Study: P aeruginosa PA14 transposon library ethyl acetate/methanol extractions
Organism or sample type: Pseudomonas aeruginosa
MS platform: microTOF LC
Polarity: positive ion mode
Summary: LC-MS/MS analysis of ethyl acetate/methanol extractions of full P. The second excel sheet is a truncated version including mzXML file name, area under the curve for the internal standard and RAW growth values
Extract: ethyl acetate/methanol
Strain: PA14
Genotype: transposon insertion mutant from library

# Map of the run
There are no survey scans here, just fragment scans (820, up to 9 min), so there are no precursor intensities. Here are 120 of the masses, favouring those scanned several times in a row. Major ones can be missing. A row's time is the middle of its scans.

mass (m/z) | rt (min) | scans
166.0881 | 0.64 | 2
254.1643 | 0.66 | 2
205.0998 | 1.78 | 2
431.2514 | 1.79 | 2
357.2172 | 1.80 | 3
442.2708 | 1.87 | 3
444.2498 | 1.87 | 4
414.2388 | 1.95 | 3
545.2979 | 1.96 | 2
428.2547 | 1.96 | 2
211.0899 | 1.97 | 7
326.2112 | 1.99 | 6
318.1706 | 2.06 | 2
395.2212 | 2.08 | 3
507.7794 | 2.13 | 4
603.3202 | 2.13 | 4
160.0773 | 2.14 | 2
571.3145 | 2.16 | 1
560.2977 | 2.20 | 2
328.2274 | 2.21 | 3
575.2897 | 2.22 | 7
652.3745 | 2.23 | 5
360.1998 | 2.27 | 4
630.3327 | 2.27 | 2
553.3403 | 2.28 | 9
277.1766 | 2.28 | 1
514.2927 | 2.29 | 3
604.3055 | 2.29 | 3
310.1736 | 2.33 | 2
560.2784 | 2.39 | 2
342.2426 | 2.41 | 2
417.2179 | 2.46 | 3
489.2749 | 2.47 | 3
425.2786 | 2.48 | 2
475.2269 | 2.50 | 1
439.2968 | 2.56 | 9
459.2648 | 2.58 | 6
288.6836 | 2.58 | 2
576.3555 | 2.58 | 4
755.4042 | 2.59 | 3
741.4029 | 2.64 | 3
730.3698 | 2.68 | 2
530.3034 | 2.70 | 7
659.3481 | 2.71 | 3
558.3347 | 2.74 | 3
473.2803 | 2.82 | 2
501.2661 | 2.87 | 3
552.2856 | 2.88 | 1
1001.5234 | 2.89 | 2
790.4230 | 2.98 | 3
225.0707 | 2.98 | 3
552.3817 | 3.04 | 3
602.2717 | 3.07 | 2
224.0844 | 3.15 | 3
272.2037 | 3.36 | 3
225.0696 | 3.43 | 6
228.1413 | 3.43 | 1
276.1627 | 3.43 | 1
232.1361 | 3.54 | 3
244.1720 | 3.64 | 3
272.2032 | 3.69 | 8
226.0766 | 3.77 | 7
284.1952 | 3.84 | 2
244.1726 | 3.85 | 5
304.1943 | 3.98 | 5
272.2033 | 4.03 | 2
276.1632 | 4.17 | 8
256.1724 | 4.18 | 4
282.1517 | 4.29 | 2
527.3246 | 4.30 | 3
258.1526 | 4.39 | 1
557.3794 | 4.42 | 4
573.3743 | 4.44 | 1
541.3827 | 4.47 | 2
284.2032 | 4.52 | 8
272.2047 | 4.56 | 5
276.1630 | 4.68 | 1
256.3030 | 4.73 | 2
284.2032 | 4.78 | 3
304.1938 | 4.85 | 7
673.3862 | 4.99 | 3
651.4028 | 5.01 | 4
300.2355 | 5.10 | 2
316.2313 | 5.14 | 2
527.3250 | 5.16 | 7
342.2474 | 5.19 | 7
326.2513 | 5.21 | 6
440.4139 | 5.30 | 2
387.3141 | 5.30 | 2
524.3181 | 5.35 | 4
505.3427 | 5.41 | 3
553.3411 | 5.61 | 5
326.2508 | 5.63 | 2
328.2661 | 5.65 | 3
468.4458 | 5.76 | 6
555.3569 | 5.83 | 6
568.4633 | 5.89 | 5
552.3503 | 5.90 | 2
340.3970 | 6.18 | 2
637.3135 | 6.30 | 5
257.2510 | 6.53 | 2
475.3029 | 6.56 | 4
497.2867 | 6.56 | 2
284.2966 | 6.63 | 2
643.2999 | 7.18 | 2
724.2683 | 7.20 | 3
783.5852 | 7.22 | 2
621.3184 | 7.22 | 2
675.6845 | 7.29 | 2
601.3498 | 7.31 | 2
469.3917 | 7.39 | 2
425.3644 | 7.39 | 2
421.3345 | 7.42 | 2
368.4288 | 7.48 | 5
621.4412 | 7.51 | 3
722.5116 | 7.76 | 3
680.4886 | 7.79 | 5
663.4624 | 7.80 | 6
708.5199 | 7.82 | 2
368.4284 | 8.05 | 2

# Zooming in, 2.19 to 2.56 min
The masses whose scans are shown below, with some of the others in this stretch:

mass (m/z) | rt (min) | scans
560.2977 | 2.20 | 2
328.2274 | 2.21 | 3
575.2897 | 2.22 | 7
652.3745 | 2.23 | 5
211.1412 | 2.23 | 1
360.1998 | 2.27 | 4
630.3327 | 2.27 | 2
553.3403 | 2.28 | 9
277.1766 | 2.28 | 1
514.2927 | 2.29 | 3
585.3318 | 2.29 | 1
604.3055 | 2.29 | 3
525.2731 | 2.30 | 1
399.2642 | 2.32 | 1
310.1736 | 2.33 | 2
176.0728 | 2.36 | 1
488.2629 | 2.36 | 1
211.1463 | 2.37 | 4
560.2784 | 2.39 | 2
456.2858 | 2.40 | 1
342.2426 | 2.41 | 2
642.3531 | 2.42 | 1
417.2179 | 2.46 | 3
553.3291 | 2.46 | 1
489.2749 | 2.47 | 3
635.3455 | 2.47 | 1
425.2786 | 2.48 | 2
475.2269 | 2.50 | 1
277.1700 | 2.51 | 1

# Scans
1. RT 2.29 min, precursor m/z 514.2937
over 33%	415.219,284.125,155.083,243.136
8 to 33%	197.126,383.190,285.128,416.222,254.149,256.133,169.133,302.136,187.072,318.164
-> Likely formula C23H39N5O8 ([M+H]+, ion C23H40N5O8+). A better scan would help confirm this.
Assigned peaks:
  155.083 C7H11N2O2+
  169.133 C9H17N2O+
  187.072 C7H11N2O4+
  197.126 C5H17N4O4+
  254.149 C12H20N3O3+
  256.133 C16H18NO2+
  284.125 C12H18N3O5+
  302.136 C12H20N3O6+
  383.190 C17H27N4O6+
  415.219 C18H31N4O7+ (C5H9NO lost)

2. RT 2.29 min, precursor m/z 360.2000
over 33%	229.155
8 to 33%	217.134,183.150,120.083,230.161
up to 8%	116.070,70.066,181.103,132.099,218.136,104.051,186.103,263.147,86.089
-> Ion formula probably C16H30N3O4S+. A better scan would help confirm this.
Assigned peaks:
  70.066 C4H8N+
  116.070 C5H10NO2+
  120.083 C5H14NS+
  183.150 C10H19N2O+
  186.103 C11H12N3+
  217.134 C13H17N2O+
  229.155 C11H21N2O3+
Structure candidates for C16H29N3O4S [M+H]+, most likely first:
  Met-Pro-Ile, CCC(C)C(NC(=O)C1CCCN1C(=O)C(N)CCSC)C(=O)O: 0.21
  Met-Pro-Leu, CSCCC(N)C(=O)N1CCCC1C(=O)NC(CC(C)C)C(=O)O: 0.05
  CSCCC(N)C(=O)N1CCC(C(=O)NC(C(=O)O)C(C)C)CC1: 0.03
  not listed: 0.71

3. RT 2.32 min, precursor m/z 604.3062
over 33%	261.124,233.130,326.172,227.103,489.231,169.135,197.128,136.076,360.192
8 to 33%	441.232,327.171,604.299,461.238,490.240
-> [M+H]+ of C29H41N5O9; probably beta-casochemotide-1, CC(C)C(NC(=O)C1CCCN1C(=O)C(N)Cc1ccc(O)cc1)C(=O)NC(CCC(=O)O)C(=O)N1CCCC1C(=O)O or a near isomer. Class: Polypeptides.
Assigned peaks:
  136.076 C8H10NO+
  169.135 C9H17N2O+
  197.128 C10H17N2O2+
  227.103 C10H15N2O4+
  461.238 C23H33N4O6+
  489.231 C24H33N4O7+
  604.299 precursor

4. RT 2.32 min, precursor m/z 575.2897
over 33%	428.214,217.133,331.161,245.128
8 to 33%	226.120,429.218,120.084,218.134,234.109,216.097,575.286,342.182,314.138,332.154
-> Ion formula probably C27H39N6O8+. A better scan would help confirm this.
Assigned peaks:
  216.097 C8H14N3O4+
  217.133 C13H17N2O+
  234.109 C8H16N3O5+
  245.128 C14H17N2O2+
  332.154 C12H22N5O6+
  575.286 precursor
Structure candidates for C27H38N6O8 [M+H]+, most likely first:
  NC(=O)CCC(NC(=O)C1CCCN1C(=O)C1CCCN1C(=O)C(N)Cc1ccccc1)C(=O)NC(CO)C(=O)O: 0.48
  not listed: 0.52

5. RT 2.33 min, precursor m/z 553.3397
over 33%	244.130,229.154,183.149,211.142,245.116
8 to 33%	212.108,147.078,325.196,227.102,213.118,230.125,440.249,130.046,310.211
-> Likely formula C26H44N6O7 ([M+H]+, ion C26H45N6O7+). A better scan would help confirm this.
Assigned peaks:
  147.078 C5H11N2O3+
  183.149 C10H19N2O+
  212.108 C14H14NO+
  213.118 C5H17N4O5+
  229.154 C11H21N2O3+
  230.125 C8H16N5O3+
  244.130 C10H18N3O4+
  440.249 C20H34N5O6+

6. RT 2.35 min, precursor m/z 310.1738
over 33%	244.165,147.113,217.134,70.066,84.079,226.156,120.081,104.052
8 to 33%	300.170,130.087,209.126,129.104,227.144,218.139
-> Ion formula probably C19H21FN3+. A better scan would help confirm this. Some main peaks are unassigned, so the spectrum may be mixed.

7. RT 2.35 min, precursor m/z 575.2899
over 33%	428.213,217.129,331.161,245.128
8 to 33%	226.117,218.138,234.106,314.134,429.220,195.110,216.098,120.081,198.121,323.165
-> Ion formula probably C27H39N6O8+. A better scan would help confirm this.
Assigned peaks:
  120.081 C8H10N+
  216.098 C8H14N3O4+
  217.129 C8H17N4O3+
  226.117 C10H16N3O3+
  234.106 C8H16N3O5+
  245.128 C14H17N2O2+
Structure candidates for C27H38N6O8 [M+H]+, most likely first:
  NC(=O)CCC(NC(=O)C1CCCN1C(=O)C1CCCN1C(=O)C(N)Cc1ccccc1)C(=O)NC(CO)C(=O)O: 0.48
  not listed: 0.52

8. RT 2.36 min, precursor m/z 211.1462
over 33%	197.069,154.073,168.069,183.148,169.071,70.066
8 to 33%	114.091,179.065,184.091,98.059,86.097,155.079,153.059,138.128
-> Ion formula probably C11H19N2O2+. A better scan would help confirm this. Some main peaks are unassigned, so the spectrum may be mixed.

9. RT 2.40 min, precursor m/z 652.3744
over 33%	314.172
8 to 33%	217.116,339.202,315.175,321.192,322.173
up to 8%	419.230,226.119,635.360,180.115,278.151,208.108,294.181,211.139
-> Ion formula probably C30H50N7O9+. A better scan would help confirm this.
Assigned peaks:
  208.108 C10H14N3O2+
  211.139 C6H19N4O4+
  226.119 C10H16N3O3+
  294.181 C15H24N3O3+

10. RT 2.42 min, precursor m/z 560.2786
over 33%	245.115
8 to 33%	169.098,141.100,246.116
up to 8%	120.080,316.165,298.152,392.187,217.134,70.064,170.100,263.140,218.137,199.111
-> [M+H]+ of C27H37N5O8; probably CC(N)C(=O)N1CCCC1C(=O)NC(Cc1ccccc1)C(=O)N1CCCC1C(=O)NC(CCC(=O)O)C(=O)O or a near isomer.
Assigned peaks:
  120.080 C8H10N+
  169.098 C8H13N2O2+
  217.134 C13H17N2O+
  392.187 C24H26NO4+

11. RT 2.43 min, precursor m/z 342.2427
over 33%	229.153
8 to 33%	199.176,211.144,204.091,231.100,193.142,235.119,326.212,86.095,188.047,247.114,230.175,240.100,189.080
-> [M+H]+ of C17H31N3O4; a weak lead is diprotin A, CCC(C)C(N)C(=O)N1CCCC1C(=O)NC(C(=O)O)C(C)CC or something close to it. A better scan would help confirm this.
Assigned peaks:
  86.095 C5H12N+
  211.144 C11H19N2O2+
  229.153 C11H21N2O3+
  230.175 C12H24NO3+
Structure candidates for C17H31N3O4 [M+H]+, most likely first:
  diprotin A, CCC(C)C(N)C(=O)N1CCCC1C(=O)NC(C(=O)O)C(C)CC: 0.17
  Leu-Pro-Ile, CCC(C)C(NC(=O)C1CCCN1C(=O)C(N)CC(C)C)C(=O)O: 0.03
  Ile-Pro-Leu, CCC(C)C(N)C(=O)N1CCCC1C(=O)NC(CC(C)C)C(=O)O: 0.03
  not listed: 0.77

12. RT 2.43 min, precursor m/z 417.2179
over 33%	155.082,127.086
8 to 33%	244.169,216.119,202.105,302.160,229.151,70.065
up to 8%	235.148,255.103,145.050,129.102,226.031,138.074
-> Likely formula C21H28N4O5 ([M+H]+, ion C21H29N4O5+). A better scan would help confirm this.
Assigned peaks:
  70.065 C4H8N+
  127.086 C6H11N2O+
  129.102 C6H13N2O+
  155.082 C7H11N2O2+
  235.148 C18H19+
  244.169 C16H22NO+
  255.103 C16H15O3+
Structure candidates for C21H28N4O5 [M+H]+, most likely first:
  NCC(=O)N1CCCC1C(=O)NC(Cc1ccccc1)C(=O)N1CCCC1C(=O)O (in silico): 0.12
  not listed: 0.88

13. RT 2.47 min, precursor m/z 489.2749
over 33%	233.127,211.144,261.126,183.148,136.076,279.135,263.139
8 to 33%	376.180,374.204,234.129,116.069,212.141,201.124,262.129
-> [M+H]+ of C25H36N4O6; a weak lead is CC(C)CC(N)C(=O)N1CCCC1C(=O)NC(Cc1ccc(O)cc1)C(=O)N1CCCC1C(=O)O or something close to it. Class: Polypeptides.
Assigned peaks:
  136.076 C8H10NO+
  183.148 C10H19N2O+
  201.124 C9H17N2O3+
  211.144 C11H19N2O2+
  233.127 C13H17N2O2+
  263.139 C14H19N2O3+
  374.204 C20H28N3O4+
Structure candidates for C25H36N4O6 [M+H]+, most likely first:
  CC(C)CC(N)C(=O)N1CCCC1C(=O)NC(Cc1ccc(O)cc1)C(=O)N1CCCC1C(=O)O: 0.34
  CCC(C)C(N)C(=O)N1CCCC1C(=O)NC(Cc1ccc(O)cc1)C(=O)N1CCCC1C(=O)O (in silico): 0.06
  not listed: 0.60

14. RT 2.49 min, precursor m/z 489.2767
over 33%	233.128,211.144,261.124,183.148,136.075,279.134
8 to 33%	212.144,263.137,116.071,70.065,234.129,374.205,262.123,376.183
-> [M+H]+ of C25H36N4O6; a weak lead is CC(C)CC(N)C(=O)N1CCCC1C(=O)NC(Cc1ccc(O)cc1)C(=O)N1CCCC1C(=O)O or something close to it. Class: Polypeptides. A better scan would help confirm this.
Assigned peaks:
  70.065 C4H8N+
  116.071 C5H10NO2+
  136.075 C8H10NO+
  183.148 C10H19N2O+
  211.144 C11H19N2O2+
  233.128 C13H17N2O2+
  261.124 C14H17N2O3+
  262.123 C18H16NO+
  279.134 C14H19N2O4+
  374.205 C20H28N3O4+
  376.183 C19H26N3O5+
Structure candidates for C25H36N4O6 [M+H]+, most likely first:
  CC(C)CC(N)C(=O)N1CCCC1C(=O)NC(Cc1ccc(O)cc1)C(=O)N1CCCC1C(=O)O: 0.27
  CCC(C)C(N)C(=O)N1CCCC1C(=O)NC(Cc1ccc(O)cc1)C(=O)N1CCCC1C(=O)O (in silico): 0.04
  not listed: 0.69

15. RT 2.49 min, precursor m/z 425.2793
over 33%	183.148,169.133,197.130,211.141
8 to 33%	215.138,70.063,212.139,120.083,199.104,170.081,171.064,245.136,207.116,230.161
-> Likely formula C21H36N4O5 ([M+H]+, ion C21H37N4O5+). A better scan would help confirm this.
Assigned peaks:
  120.083 C8H10N+
  169.133 C9H17N2O+
  170.081 C8H12NO3+
  183.148 C10H19N2O+
  199.104 C4H15N4O5+
  207.116 C16H15+
  211.141 C6H19N4O4+
  212.139 C10H18N3O2+
  215.138 C10H19N2O3+
  245.136 C12H21O5+
Structure candidates for C21H36N4O5 [M+H]+, most likely first:
  CC(C)CC(N)C(=O)N1CCCC1C(=O)NC(C(=O)N1CCCC1C(=O)O)C(C)C (in silico): 0.12
  CCC(C)C(N)C(=O)N1CCCC1C(=O)NC(C(=O)N1CCCC1C(=O)O)C(C)C (in silico): 0.04
  not listed: 0.84

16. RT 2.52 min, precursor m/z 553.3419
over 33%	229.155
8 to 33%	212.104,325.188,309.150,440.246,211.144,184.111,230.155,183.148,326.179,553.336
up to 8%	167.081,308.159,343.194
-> Likely formula C26H44N6O7 ([M+H]+, ion C26H45N6O7+). A better scan would help confirm this.
Assigned peaks:
  167.081 C8H11N2O2+
  184.111 C13H14N+
  211.144 C11H19N2O2+
  212.104 C9H14N3O3+
  229.155 C11H21N2O3+
  230.155 C15H20NO+
  309.150 C9H21N6O6+
  325.188 C15H25N4O4+
  440.246 C20H34N5O6+
  553.336 precursor

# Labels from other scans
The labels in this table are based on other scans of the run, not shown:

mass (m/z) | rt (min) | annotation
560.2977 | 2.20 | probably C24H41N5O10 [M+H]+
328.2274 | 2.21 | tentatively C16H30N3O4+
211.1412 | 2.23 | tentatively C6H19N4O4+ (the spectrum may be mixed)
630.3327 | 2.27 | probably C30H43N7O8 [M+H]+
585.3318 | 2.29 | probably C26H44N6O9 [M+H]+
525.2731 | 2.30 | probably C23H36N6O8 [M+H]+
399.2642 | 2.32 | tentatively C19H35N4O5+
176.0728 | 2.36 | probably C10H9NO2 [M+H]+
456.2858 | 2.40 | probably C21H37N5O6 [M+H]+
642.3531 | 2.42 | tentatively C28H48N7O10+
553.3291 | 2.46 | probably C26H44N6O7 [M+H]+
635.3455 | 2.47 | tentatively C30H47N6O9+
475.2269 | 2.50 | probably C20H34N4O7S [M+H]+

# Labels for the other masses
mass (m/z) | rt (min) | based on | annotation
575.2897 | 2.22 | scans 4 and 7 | tentatively C27H39N6O8+
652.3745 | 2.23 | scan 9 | tentatively C30H50N7O9+
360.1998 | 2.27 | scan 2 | tentatively C16H30N3O4S+
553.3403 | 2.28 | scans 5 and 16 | probably C26H44N6O7 [M+H]+
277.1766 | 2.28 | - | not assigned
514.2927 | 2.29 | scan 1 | probably C23H39N5O8 [M+H]+
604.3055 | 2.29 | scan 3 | likely beta-casochemotide-1 or an isomer, C29H41N5O9 [M+H]+
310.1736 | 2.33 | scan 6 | tentatively C19H21FN3+ (the spectrum may be mixed)
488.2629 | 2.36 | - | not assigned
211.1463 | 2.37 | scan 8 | tentatively C11H19N2O2+ (the spectrum may be mixed)
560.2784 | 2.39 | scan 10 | likely CC(N)C(=O)N1CCCC1C(=O)NC(Cc1ccccc1)C(=O)N1CCCC1C(=O)NC(CCC(=O)O)C(=O)O or an isomer, C27H37N5O8 [M+H]+
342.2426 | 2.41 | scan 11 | tentatively diprotin A or an isomer, C17H31N3O4 [M+H]+
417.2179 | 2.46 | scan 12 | probably C21H28N4O5 [M+H]+
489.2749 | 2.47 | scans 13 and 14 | tentatively CC(C)CC(N)C(=O)N1CCCC1C(=O)NC(Cc1ccc(O)cc1)C(=O)N1CCCC1C(=O)O or an isomer, C25H36N4O6 [M+H]+
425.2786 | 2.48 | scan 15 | probably C21H36N4O5 [M+H]+
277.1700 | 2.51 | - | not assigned